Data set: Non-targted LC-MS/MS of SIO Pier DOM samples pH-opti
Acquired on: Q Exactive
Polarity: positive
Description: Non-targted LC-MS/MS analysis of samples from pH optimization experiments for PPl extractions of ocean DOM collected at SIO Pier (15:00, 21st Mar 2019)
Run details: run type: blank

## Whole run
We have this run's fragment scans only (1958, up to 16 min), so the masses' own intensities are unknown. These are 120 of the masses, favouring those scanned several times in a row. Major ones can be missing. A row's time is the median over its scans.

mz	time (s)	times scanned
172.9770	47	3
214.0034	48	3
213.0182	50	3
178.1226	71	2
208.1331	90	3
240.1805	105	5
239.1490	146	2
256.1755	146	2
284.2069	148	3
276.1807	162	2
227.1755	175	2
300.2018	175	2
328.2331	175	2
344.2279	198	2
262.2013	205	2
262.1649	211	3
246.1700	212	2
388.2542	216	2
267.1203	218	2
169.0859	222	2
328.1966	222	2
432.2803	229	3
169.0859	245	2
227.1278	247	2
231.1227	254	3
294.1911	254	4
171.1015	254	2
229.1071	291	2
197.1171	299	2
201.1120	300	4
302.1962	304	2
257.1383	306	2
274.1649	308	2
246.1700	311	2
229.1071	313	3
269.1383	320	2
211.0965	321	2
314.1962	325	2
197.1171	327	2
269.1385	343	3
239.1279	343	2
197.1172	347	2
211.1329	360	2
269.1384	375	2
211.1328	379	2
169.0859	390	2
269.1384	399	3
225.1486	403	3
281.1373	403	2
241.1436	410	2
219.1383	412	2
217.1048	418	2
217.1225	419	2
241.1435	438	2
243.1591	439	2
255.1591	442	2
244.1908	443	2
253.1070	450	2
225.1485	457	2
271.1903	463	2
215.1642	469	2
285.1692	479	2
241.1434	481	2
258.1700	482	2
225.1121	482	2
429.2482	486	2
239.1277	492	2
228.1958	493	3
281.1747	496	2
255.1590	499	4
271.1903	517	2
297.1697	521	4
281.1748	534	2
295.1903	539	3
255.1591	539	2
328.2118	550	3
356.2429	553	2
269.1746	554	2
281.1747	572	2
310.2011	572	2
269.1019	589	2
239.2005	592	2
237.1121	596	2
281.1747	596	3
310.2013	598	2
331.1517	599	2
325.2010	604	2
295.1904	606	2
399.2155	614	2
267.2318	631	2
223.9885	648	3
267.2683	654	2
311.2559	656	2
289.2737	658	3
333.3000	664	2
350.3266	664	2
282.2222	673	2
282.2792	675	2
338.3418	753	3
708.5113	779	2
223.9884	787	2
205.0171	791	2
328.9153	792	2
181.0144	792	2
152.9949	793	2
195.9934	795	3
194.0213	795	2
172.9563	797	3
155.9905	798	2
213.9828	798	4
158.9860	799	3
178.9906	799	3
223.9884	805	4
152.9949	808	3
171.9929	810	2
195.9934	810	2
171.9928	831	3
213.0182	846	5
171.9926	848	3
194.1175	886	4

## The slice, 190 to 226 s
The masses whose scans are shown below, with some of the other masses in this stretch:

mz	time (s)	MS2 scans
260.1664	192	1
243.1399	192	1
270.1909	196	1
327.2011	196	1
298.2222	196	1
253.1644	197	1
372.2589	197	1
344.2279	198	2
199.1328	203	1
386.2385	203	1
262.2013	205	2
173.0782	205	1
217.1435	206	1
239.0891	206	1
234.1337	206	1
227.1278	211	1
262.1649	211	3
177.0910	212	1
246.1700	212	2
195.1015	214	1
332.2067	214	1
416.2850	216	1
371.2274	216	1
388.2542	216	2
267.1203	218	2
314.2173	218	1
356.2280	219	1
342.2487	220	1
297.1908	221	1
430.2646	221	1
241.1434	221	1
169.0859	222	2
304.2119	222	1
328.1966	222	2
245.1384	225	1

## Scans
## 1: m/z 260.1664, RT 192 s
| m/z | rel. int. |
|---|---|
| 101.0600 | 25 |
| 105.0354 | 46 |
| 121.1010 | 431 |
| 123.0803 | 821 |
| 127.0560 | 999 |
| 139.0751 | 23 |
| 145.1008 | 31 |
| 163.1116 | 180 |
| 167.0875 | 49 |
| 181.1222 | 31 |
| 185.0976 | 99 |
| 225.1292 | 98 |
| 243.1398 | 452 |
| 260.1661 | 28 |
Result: Tentative composition C16H22NO2+.

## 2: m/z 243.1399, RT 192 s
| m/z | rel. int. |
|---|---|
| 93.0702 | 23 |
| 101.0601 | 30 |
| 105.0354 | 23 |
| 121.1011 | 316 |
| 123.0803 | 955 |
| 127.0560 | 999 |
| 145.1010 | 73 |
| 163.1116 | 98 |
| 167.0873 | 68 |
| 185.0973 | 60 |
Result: Fragments with one fitting formula: 123.0803 C8H11O+, 121.1011 C9H13+.

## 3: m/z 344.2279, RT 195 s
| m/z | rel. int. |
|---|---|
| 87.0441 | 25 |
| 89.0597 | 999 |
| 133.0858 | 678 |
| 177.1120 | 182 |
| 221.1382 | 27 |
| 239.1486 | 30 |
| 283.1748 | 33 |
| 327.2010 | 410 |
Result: C14H30O8, seen as [M+NH4]+; assigned to heptaethylene glycol, OCCOCCOCCOCCOCCOCCOCCO. Class: Organooxygen compounds.
Peak assignments: 327.2010 C14H31O8+ (NH3 lost); 177.1120 C8H17O4+ (*CCOCCOCCOCCO); 133.0858 C6H13O3+ (*CCOCCOCCO); 89.0597 C4H9O2+ (*CCOCCO)
Chance of each structure for C14H30O8 [M+NH4]+: heptaethylene glycol, OCCOCCOCCOCCOCCOCCOCCO 96%; something else 4%

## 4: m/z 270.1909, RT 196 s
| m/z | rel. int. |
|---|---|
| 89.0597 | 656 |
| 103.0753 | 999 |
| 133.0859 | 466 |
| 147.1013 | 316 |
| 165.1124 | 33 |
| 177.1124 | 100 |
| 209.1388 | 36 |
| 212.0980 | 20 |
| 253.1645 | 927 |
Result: C11H24O6, seen as [M+NH4]+; assigned to 2,5,8,11,14-Pentaoxahexadecan-16-ol, COCCOCCOCCOCCOCCO.
Peak assignments: 253.1645 C11H25O6+ (NH3 lost); 177.1124 C8H17O4+; 147.1013 C7H15O3+ (*CCOCCOCCOC); 133.0859 C6H13O3+; 103.0753 C5H11O2+ (*CCOCCOC); 89.0597 C4H9O2+
Chance of each structure for C11H24O6 [M+NH4]+: 2,5,8,11,14-Pentaoxahexadecan-16-ol, COCCOCCOCCOCCOCCO 95%; something else 5%

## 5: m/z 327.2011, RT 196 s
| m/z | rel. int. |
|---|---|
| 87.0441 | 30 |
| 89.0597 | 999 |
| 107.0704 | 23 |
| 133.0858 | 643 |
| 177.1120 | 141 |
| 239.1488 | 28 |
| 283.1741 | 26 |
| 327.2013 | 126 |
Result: Appears at about the same time as scan 3, and together they fit one molecule, C14H30O8, as [M+NH4]+ there and [M+H]+ here. So this ion is probably C14H31O8+.
Peak assignments: 327.2013 C14H31O8+ (precursor); 177.1120 C8H17O4+; 133.0858 C6H13O3+; 89.0597 C4H9O2+

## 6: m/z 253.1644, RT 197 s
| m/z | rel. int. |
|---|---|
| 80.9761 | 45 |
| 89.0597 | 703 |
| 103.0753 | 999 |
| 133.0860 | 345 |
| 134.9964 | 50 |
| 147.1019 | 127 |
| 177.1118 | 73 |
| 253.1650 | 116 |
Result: Appears at about the same time as scan 4, and together they fit one molecule, C11H24O6, as [M+NH4]+ there and [M+H]+ here. So this ion is probably C11H25O6+.
Peak assignments: 253.1650 C11H25O6+ (precursor); 177.1118 C8H17O4+ (C3H8O2 lost); 147.1019 C7H15O3+; 133.0860 C6H13O3+; 103.0753 C5H11O2+; 89.0597 C4H9O2+

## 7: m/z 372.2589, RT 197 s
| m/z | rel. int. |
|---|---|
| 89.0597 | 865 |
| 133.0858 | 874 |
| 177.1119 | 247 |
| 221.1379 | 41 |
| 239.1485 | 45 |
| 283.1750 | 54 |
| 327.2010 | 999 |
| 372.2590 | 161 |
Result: C16H38NO8+; most likely C16H34O8 as [M+NH4]+. No structure assigned.
Peak assignments: 372.2590 C16H38NO8+ (precursor); 327.2010 C14H31O8+ (C2H7N lost); 283.1750 C12H27O7+ (C4H11NO lost); 239.1485 C10H23O6+; 177.1119 C8H17O4+; 133.0858 C6H13O3+; 89.0597 C4H9O2+
Chance of each structure for C16H34O8 [M+NH4]+: CCOCCOCCOCCOCCOCCOCCOCCO 20%; something else 80%

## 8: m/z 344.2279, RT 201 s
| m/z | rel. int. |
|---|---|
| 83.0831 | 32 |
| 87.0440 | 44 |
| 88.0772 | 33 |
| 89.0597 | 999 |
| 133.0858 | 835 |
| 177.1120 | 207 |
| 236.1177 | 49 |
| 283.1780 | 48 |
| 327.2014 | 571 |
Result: C14H30O8, seen as [M+NH4]+; assigned to heptaethylene glycol, OCCOCCOCCOCCOCCOCCOCCO. Class: Organooxygen compounds.
Peak assignments: 327.2014 C14H31O8+ (NH3 lost); 177.1120 C8H17O4+ (*CCOCCOCCOCCO); 133.0858 C6H13O3+ (*CCOCCOCCO); 89.0597 C4H9O2+ (*CCOCCO); 87.0440 C4H7O2+
Chance of each structure for C14H30O8 [M+NH4]+: heptaethylene glycol, OCCOCCOCCOCCOCCOCCOCCO 96%; something else 4%

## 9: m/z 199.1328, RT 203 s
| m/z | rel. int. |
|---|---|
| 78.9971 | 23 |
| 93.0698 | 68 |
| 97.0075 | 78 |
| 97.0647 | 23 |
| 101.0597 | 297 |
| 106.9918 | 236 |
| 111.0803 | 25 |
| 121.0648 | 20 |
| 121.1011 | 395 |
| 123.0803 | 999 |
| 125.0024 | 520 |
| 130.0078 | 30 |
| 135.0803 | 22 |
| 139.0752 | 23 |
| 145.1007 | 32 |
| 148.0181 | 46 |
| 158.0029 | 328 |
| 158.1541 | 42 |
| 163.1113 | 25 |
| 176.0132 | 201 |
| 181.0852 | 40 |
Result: C11H19O3+; most likely C11H18O3 as [M+H]+. No structure assigned.
Peak assignments: 123.0803 C8H11O+ (C3H8O2 lost); 121.1011 C9H13+ (C2H6O3 lost); 101.0597 C5H9O2+ (C6H10O lost); 93.0698 C7H9+

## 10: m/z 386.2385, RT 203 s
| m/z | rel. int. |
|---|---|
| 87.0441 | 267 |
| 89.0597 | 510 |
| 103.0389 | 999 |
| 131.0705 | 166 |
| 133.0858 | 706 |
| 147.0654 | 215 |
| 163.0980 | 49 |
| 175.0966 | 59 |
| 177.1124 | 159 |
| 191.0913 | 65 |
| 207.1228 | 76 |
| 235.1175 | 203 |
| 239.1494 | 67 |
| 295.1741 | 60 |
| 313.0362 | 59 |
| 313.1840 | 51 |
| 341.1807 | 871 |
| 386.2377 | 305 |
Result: C16H36NO9+; most likely C16H32O9 as [M+NH4]+. No structure assigned.
Peak assignments: 386.2377 C16H36NO9+ (precursor); 341.1807 C14H29O9+ (C2H7N lost); 295.1741 C13H27O7+ (C3H9NO2 lost); 239.1494 C10H23O6+; 207.1228 C9H19O5+; 191.0913 C8H15O5+; 177.1124 C8H17O4+; 175.0966 C8H15O4+; 147.0654 C6H11O4+; 133.0858 C6H13O3+; 131.0705 C6H11O3+; 103.0389 C4H7O3+; 89.0597 C4H9O2+; 87.0441 C4H7O2+
Chance of each structure for C16H32O9 [M+NH4]+: CCOC(=O)COCCOCCOCCOCCOCCOCCO 14%; something else 86%

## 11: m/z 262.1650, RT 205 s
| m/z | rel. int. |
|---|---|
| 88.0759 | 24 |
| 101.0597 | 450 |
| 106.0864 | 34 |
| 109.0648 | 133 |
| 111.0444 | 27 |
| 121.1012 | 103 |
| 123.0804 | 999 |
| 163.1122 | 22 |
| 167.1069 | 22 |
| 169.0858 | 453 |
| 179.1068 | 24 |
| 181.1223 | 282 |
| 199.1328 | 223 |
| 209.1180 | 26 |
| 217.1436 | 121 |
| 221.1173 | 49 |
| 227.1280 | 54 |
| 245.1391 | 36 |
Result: C12H24NO5+; most likely C12H20O5 as [M+NH4]+. No structure assigned.
Peak assignments: 227.1280 C12H19O4+ (H2O + NH3 lost); 217.1436 C11H21O4+ (CH3NO lost); 199.1328 C11H19O3+ (CH5NO2 lost); 181.1223 C11H17O2+; 169.0858 C9H13O3+; 123.0804 C8H11O+; 121.1012 C9H13+; 109.0648 C7H9O+; 101.0597 C5H9O2+

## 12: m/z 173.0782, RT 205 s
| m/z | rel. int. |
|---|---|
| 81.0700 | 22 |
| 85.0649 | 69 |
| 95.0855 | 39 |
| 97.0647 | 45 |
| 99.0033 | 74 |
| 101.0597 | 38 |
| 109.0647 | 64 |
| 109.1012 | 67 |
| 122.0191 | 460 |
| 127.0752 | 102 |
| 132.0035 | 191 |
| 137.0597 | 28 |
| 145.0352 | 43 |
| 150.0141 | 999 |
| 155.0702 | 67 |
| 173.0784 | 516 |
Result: Tentative composition C6H14NaO4+. Much of the strong signal is not assigned to this ion.

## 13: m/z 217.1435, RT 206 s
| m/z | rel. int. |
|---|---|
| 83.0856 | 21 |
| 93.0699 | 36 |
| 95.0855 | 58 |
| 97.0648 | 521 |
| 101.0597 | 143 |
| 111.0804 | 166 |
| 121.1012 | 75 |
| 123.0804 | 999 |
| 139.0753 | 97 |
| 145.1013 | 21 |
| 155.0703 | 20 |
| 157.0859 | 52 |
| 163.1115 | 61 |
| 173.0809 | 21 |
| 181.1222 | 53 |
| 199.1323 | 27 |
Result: C11H21O4+; most likely C11H20O4 as [M+H]+. No structure assigned.
Peak assignments: 181.1222 C11H17O2+ (2 H2O lost); 163.1115 C11H15O+ (3 H2O lost); 157.0859 C8H13O3+ (C3H8O lost); 139.0753 C8H11O2+; 123.0804 C8H11O+; 121.1012 C9H13+; 111.0804 C7H11O+; 101.0597 C5H9O2+; 97.0648 C6H9O+; 95.0855 C7H11+

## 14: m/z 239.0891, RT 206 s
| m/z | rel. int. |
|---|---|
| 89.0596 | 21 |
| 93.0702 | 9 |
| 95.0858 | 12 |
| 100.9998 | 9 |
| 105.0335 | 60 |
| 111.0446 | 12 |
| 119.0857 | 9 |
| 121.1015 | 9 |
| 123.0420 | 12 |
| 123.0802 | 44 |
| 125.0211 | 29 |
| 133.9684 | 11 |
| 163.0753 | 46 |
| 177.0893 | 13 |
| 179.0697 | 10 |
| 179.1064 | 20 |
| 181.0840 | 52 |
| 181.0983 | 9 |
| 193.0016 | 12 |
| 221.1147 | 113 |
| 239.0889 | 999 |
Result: C10H16NaO5+; most likely C10H16O5 as [M+Na]+. No structure assigned. Another ion of the same compound would help confirm this.
Peak assignments: 239.0889 C10H16NaO5+ (precursor); 181.0840 C8H14NaO3+ (C2H2O2 lost); 179.0697 C10H11O3+; 177.0893 C9H14NaO2+ (CH2O3 lost); 163.0753 C10H11O2+; 125.0211 C4H6NaO3+; 123.0802 C8H11O+; 123.0420 C5H8NaO2+; 121.1015 C9H13+; 119.0857 C9H11+; 111.0446 C6H7O2+; 105.0335 C7H5O+; 95.0858 C7H11+; 93.0702 C7H9+; 89.0596 C4H9O2+

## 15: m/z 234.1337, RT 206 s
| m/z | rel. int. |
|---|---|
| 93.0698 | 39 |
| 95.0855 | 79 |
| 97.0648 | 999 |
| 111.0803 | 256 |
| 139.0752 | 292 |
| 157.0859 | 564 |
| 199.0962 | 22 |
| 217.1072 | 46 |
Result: Elutes with scan 14, and together they fit one molecule, C10H16O5, as [M+Na]+ there and [M+NH4]+ here. That would make the ion C10H20NO5+.
Peak assignments: 217.1072 C10H17O5+ (NH3 lost); 157.0859 C8H13O3+ (C2H7NO2 lost); 139.0752 C8H11O2+; 111.0803 C7H11O+; 97.0648 C6H9O+; 95.0855 C7H11+

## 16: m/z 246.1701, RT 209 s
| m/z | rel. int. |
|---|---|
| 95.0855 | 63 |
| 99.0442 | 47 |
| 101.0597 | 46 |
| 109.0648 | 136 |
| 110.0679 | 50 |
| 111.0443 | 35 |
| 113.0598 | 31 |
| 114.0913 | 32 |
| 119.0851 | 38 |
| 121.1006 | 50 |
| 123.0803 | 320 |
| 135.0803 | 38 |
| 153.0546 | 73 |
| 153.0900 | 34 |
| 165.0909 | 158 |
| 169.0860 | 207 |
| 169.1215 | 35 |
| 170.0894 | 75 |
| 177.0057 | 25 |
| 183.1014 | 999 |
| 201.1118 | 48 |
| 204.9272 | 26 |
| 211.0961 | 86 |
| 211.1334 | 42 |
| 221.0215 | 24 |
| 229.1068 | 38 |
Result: C12H24NO4+; most likely C12H20O4 as [M+NH4]+. No structure assigned.
Peak assignments: 211.1334 C12H19O3+ (H2O + NH3 lost); 201.1118 C10H17O4+ (C2H7N lost); 183.1014 C10H15O3+; 169.0860 C9H13O3+; 165.0909 C10H13O2+; 123.0803 C8H11O+; 121.1006 C9H13+; 109.0648 C7H9O+; 101.0597 C5H9O2+; 99.0442 C5H7O2+; 95.0855 C7H11+

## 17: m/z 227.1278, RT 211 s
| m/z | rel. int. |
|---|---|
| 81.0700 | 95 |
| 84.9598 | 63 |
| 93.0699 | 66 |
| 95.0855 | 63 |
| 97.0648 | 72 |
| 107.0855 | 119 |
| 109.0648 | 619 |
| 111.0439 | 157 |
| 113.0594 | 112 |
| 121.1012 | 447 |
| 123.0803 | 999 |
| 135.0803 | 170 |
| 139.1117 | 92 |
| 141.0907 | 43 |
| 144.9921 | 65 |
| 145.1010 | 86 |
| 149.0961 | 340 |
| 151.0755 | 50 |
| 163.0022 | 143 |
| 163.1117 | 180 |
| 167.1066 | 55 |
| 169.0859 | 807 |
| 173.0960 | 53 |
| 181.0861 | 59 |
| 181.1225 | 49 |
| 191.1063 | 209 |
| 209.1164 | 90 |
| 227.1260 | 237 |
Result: Elutes with scan 11, and together they fit one molecule, C12H20O5, as [M+NH4]+ there and [M+H-H2O]+ here. So this ion is probably C12H19O4+.
Peak assignments: 227.1260 C12H19O4+ (precursor); 209.1164 C12H17O3+ (H2O lost); 191.1063 C12H15O2+ (2 H2O lost); 181.1225 C11H17O2+ (CH2O2 lost); 181.0861 C10H13O3+ (C2H6O lost); 173.0960 C12H13O+ (3 H2O lost); 169.0859 C9H13O3+ (C3H6O lost); 167.1066 C10H15O2+ (C2H4O2 lost); 163.1117 C11H15O+ (CH2O2 + H2O lost); 151.0755 C9H11O2+ (C3H8O2 lost); 149.0961 C10H13O+ (C2H6O3 lost); 145.1010 C11H13+; 141.0907 C8H13O2+ (C4H6O2 lost); 139.1117 C9H15O+ (C3H4O3 lost); 135.0803 C9H11O+ (C3H8O3 lost); 123.0803 C8H11O+; 121.1012 C9H13+; 113.0594 C6H9O2+; 111.0439 C6H7O2+; 109.0648 C7H9O+; 107.0855 C8H11+; 97.0648 C6H9O+; 95.0855 C7H11+; 93.0699 C7H9+; 81.0700 C6H9+

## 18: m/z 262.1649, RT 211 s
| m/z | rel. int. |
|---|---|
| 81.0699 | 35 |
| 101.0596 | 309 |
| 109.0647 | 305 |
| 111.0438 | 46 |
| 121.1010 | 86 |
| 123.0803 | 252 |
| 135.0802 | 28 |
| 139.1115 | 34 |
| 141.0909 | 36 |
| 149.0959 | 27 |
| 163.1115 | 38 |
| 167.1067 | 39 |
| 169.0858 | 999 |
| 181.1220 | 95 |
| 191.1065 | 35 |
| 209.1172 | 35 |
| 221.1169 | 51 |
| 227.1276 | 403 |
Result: C12H24NO5+; most likely C12H20O5 as [M+NH4]+. No structure assigned.
Peak assignments: 227.1276 C12H19O4+ (H2O + NH3 lost); 181.1220 C11H17O2+; 169.0858 C9H13O3+; 123.0803 C8H11O+; 121.1010 C9H13+; 111.0438 C6H7O2+; 109.0647 C7H9O+; 101.0596 C5H9O2+

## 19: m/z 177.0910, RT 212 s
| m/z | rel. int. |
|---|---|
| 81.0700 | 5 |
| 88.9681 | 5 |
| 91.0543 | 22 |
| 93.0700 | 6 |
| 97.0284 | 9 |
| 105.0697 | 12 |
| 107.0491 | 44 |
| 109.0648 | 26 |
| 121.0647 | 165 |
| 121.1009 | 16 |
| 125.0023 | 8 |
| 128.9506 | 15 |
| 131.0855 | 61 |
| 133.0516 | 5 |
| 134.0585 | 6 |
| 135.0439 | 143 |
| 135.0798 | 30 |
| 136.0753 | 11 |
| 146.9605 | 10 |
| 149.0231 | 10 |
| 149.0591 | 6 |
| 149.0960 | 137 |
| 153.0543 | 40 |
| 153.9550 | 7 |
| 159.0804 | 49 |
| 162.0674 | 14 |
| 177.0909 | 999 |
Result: The ion is C11H13O2+.
Peak assignments: 177.0909 C11H13O2+ (precursor); 159.0804 C11H11O+ (H2O lost); 149.0960 C10H13O+ (CO lost); 135.0798 C9H11O+ (C2H2O lost); 135.0439 C8H7O2+ (C3H6 lost); 131.0855 C10H11+ (CH2O2 lost); 121.1009 C9H13+ (C2O2 lost); 121.0647 C8H9O+ (C3H4O lost); 109.0648 C7H9O+ (C4H4O lost); 107.0491 C7H7O+ (C4H6O lost); 105.0697 C8H9+ (C3H4O2 lost); 97.0284 C5H5O2+ (C6H8 lost); 91.0543 C7H7+ (C4H6O2 lost)

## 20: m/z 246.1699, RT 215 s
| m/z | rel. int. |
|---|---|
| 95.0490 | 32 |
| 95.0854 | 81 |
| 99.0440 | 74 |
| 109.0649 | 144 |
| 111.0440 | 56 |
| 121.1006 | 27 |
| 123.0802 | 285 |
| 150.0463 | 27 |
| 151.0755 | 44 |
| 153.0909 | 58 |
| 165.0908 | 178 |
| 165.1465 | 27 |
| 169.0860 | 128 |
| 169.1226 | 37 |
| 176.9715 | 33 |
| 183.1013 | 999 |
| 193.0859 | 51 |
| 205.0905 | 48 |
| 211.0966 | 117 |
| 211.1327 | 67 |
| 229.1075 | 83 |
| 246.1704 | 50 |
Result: C12H24NO4+; most likely C12H20O4 as [M+NH4]+. No structure assigned.
Peak assignments: 246.1704 C12H24NO4+ (precursor); 211.1327 C12H19O3+ (H2O + NH3 lost); 183.1013 C10H15O3+; 169.0860 C9H13O3+; 165.0908 C10H13O2+; 153.0909 C9H13O2+; 151.0755 C9H11O2+; 123.0802 C8H11O+; 111.0440 C6H7O2+; 109.0649 C7H9O+; 99.0440 C5H7O2+; 95.0854 C7H11+

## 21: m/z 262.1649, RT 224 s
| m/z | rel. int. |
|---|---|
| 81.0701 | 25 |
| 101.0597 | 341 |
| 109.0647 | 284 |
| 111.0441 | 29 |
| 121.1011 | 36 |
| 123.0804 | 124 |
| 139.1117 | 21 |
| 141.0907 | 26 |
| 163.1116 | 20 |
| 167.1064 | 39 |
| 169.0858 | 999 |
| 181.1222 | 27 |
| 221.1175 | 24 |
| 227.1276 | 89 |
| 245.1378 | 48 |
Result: C12H24NO5+; most likely C12H20O5 as [M+NH4]+. No structure assigned.
Peak assignments: 245.1378 C12H21O5+ (NH3 lost); 227.1276 C12H19O4+ (H2O + NH3 lost); 169.0858 C9H13O3+; 123.0804 C8H11O+; 109.0647 C7H9O+; 101.0597 C5H9O2+

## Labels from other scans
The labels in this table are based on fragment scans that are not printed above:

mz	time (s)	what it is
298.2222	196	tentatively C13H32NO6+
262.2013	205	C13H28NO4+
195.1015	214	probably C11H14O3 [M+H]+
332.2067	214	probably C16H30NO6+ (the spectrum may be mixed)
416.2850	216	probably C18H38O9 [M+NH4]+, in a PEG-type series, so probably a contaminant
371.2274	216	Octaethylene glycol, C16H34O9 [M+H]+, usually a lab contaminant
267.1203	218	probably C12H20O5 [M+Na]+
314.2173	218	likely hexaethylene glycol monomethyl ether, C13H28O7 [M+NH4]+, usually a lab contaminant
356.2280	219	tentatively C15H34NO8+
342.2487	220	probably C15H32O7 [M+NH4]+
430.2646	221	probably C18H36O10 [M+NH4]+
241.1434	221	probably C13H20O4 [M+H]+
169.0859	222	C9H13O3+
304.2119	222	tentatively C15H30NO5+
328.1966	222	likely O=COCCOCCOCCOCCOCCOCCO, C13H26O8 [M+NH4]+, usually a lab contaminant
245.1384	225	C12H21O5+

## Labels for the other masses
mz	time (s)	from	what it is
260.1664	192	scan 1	tentatively C16H22NO2+
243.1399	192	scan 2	unassigned
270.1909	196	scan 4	2,5,8,11,14-Pentaoxahexadecan-16-ol, C11H24O6 [M+NH4]+, usually a lab contaminant
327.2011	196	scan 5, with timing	probably [M+H]+ of the molecule that gives 344.2279 (heptaethylene glycol), usually a lab contaminant
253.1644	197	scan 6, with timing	probably [M+H]+ of the molecule that gives 270.1909 (2,5,8,11,14-Pentaoxahexadecan-16-ol), usually a lab contaminant
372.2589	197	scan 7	probably C16H34O8 [M+NH4]+, in a PEG-type series, so probably a contaminant
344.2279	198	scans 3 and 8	heptaethylene glycol, C14H30O8 [M+NH4]+, usually a lab contaminant
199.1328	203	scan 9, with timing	probably [M+H-H2O]+ of the molecule that gives 217.1435 (C11H20O4)
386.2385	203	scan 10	probably C16H32O9 [M+NH4]+
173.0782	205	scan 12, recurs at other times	tentatively C6H14NaO4+ (the spectrum may be mixed) (perhaps background, or a peak's tail)
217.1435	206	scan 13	probably C11H20O4 [M+H]+
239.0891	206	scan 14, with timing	probably [M+Na]+ of the molecule that gives 234.1337 (C10H16O5)
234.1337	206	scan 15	probably C10H16O5 [M+NH4]+
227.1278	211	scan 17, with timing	probably [M+H-H2O]+ of the molecule that gives 262.1649 (C12H20O5)
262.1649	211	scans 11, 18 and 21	probably C12H20O5 [M+NH4]+
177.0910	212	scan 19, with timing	probably [M+H-H2O]+ of the molecule that gives 195.1015 (C11H14O3)
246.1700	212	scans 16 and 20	probably C12H20O4 [M+NH4]+
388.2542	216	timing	probably [M+NH4]+ of the molecule that gives 371.2274 (Octaethylene glycol), usually a lab contaminant
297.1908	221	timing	probably [M+H]+ of the molecule that gives 314.2173 (likely hexaethylene glycol monomethyl ether), usually a lab contaminant

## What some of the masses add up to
- At 196 s, 2 masses probably come from one molecule, 2,5,8,11,14-Pentaoxahexadecan-16-ol (C11H24O6), usually a lab contaminant: 270.1909 [M+NH4]+ and 253.1644 [M+H]+.
- At 198 s, 2 masses probably come from one molecule, heptaethylene glycol (C14H30O8), usually a lab contaminant: 344.2279 [M+NH4]+ and 327.2011 [M+H]+.
- At 206 s, 2 masses probably come from one molecule, C11H20O4: 217.1435 [M+H]+ and 199.1328 [M+H-H2O]+.
- At 206 s, 2 masses probably come from one molecule, C10H16O5: 234.1337 [M+NH4]+ and 239.0891 [M+Na]+.
- At 211 s, 2 masses probably come from one molecule, C12H20O5: 262.1649 [M+NH4]+ and 227.1278 [M+H-H2O]+.
- At 214 s, 2 masses probably come from one molecule, C11H14O3: 195.1015 [M+H]+ and 177.0910 [M+H-H2O]+.
- At 216 s, 2 masses probably come from one molecule, Octaethylene glycol (C16H34O9), usually a lab contaminant: 371.2274 [M+H]+ and 388.2542 [M+NH4]+.
- At 218 s, 2 masses probably come from one molecule, likely hexaethylene glycol monomethyl ether (C13H28O7), usually a lab contaminant: 314.2173 [M+NH4]+ and 297.1908 [M+H]+.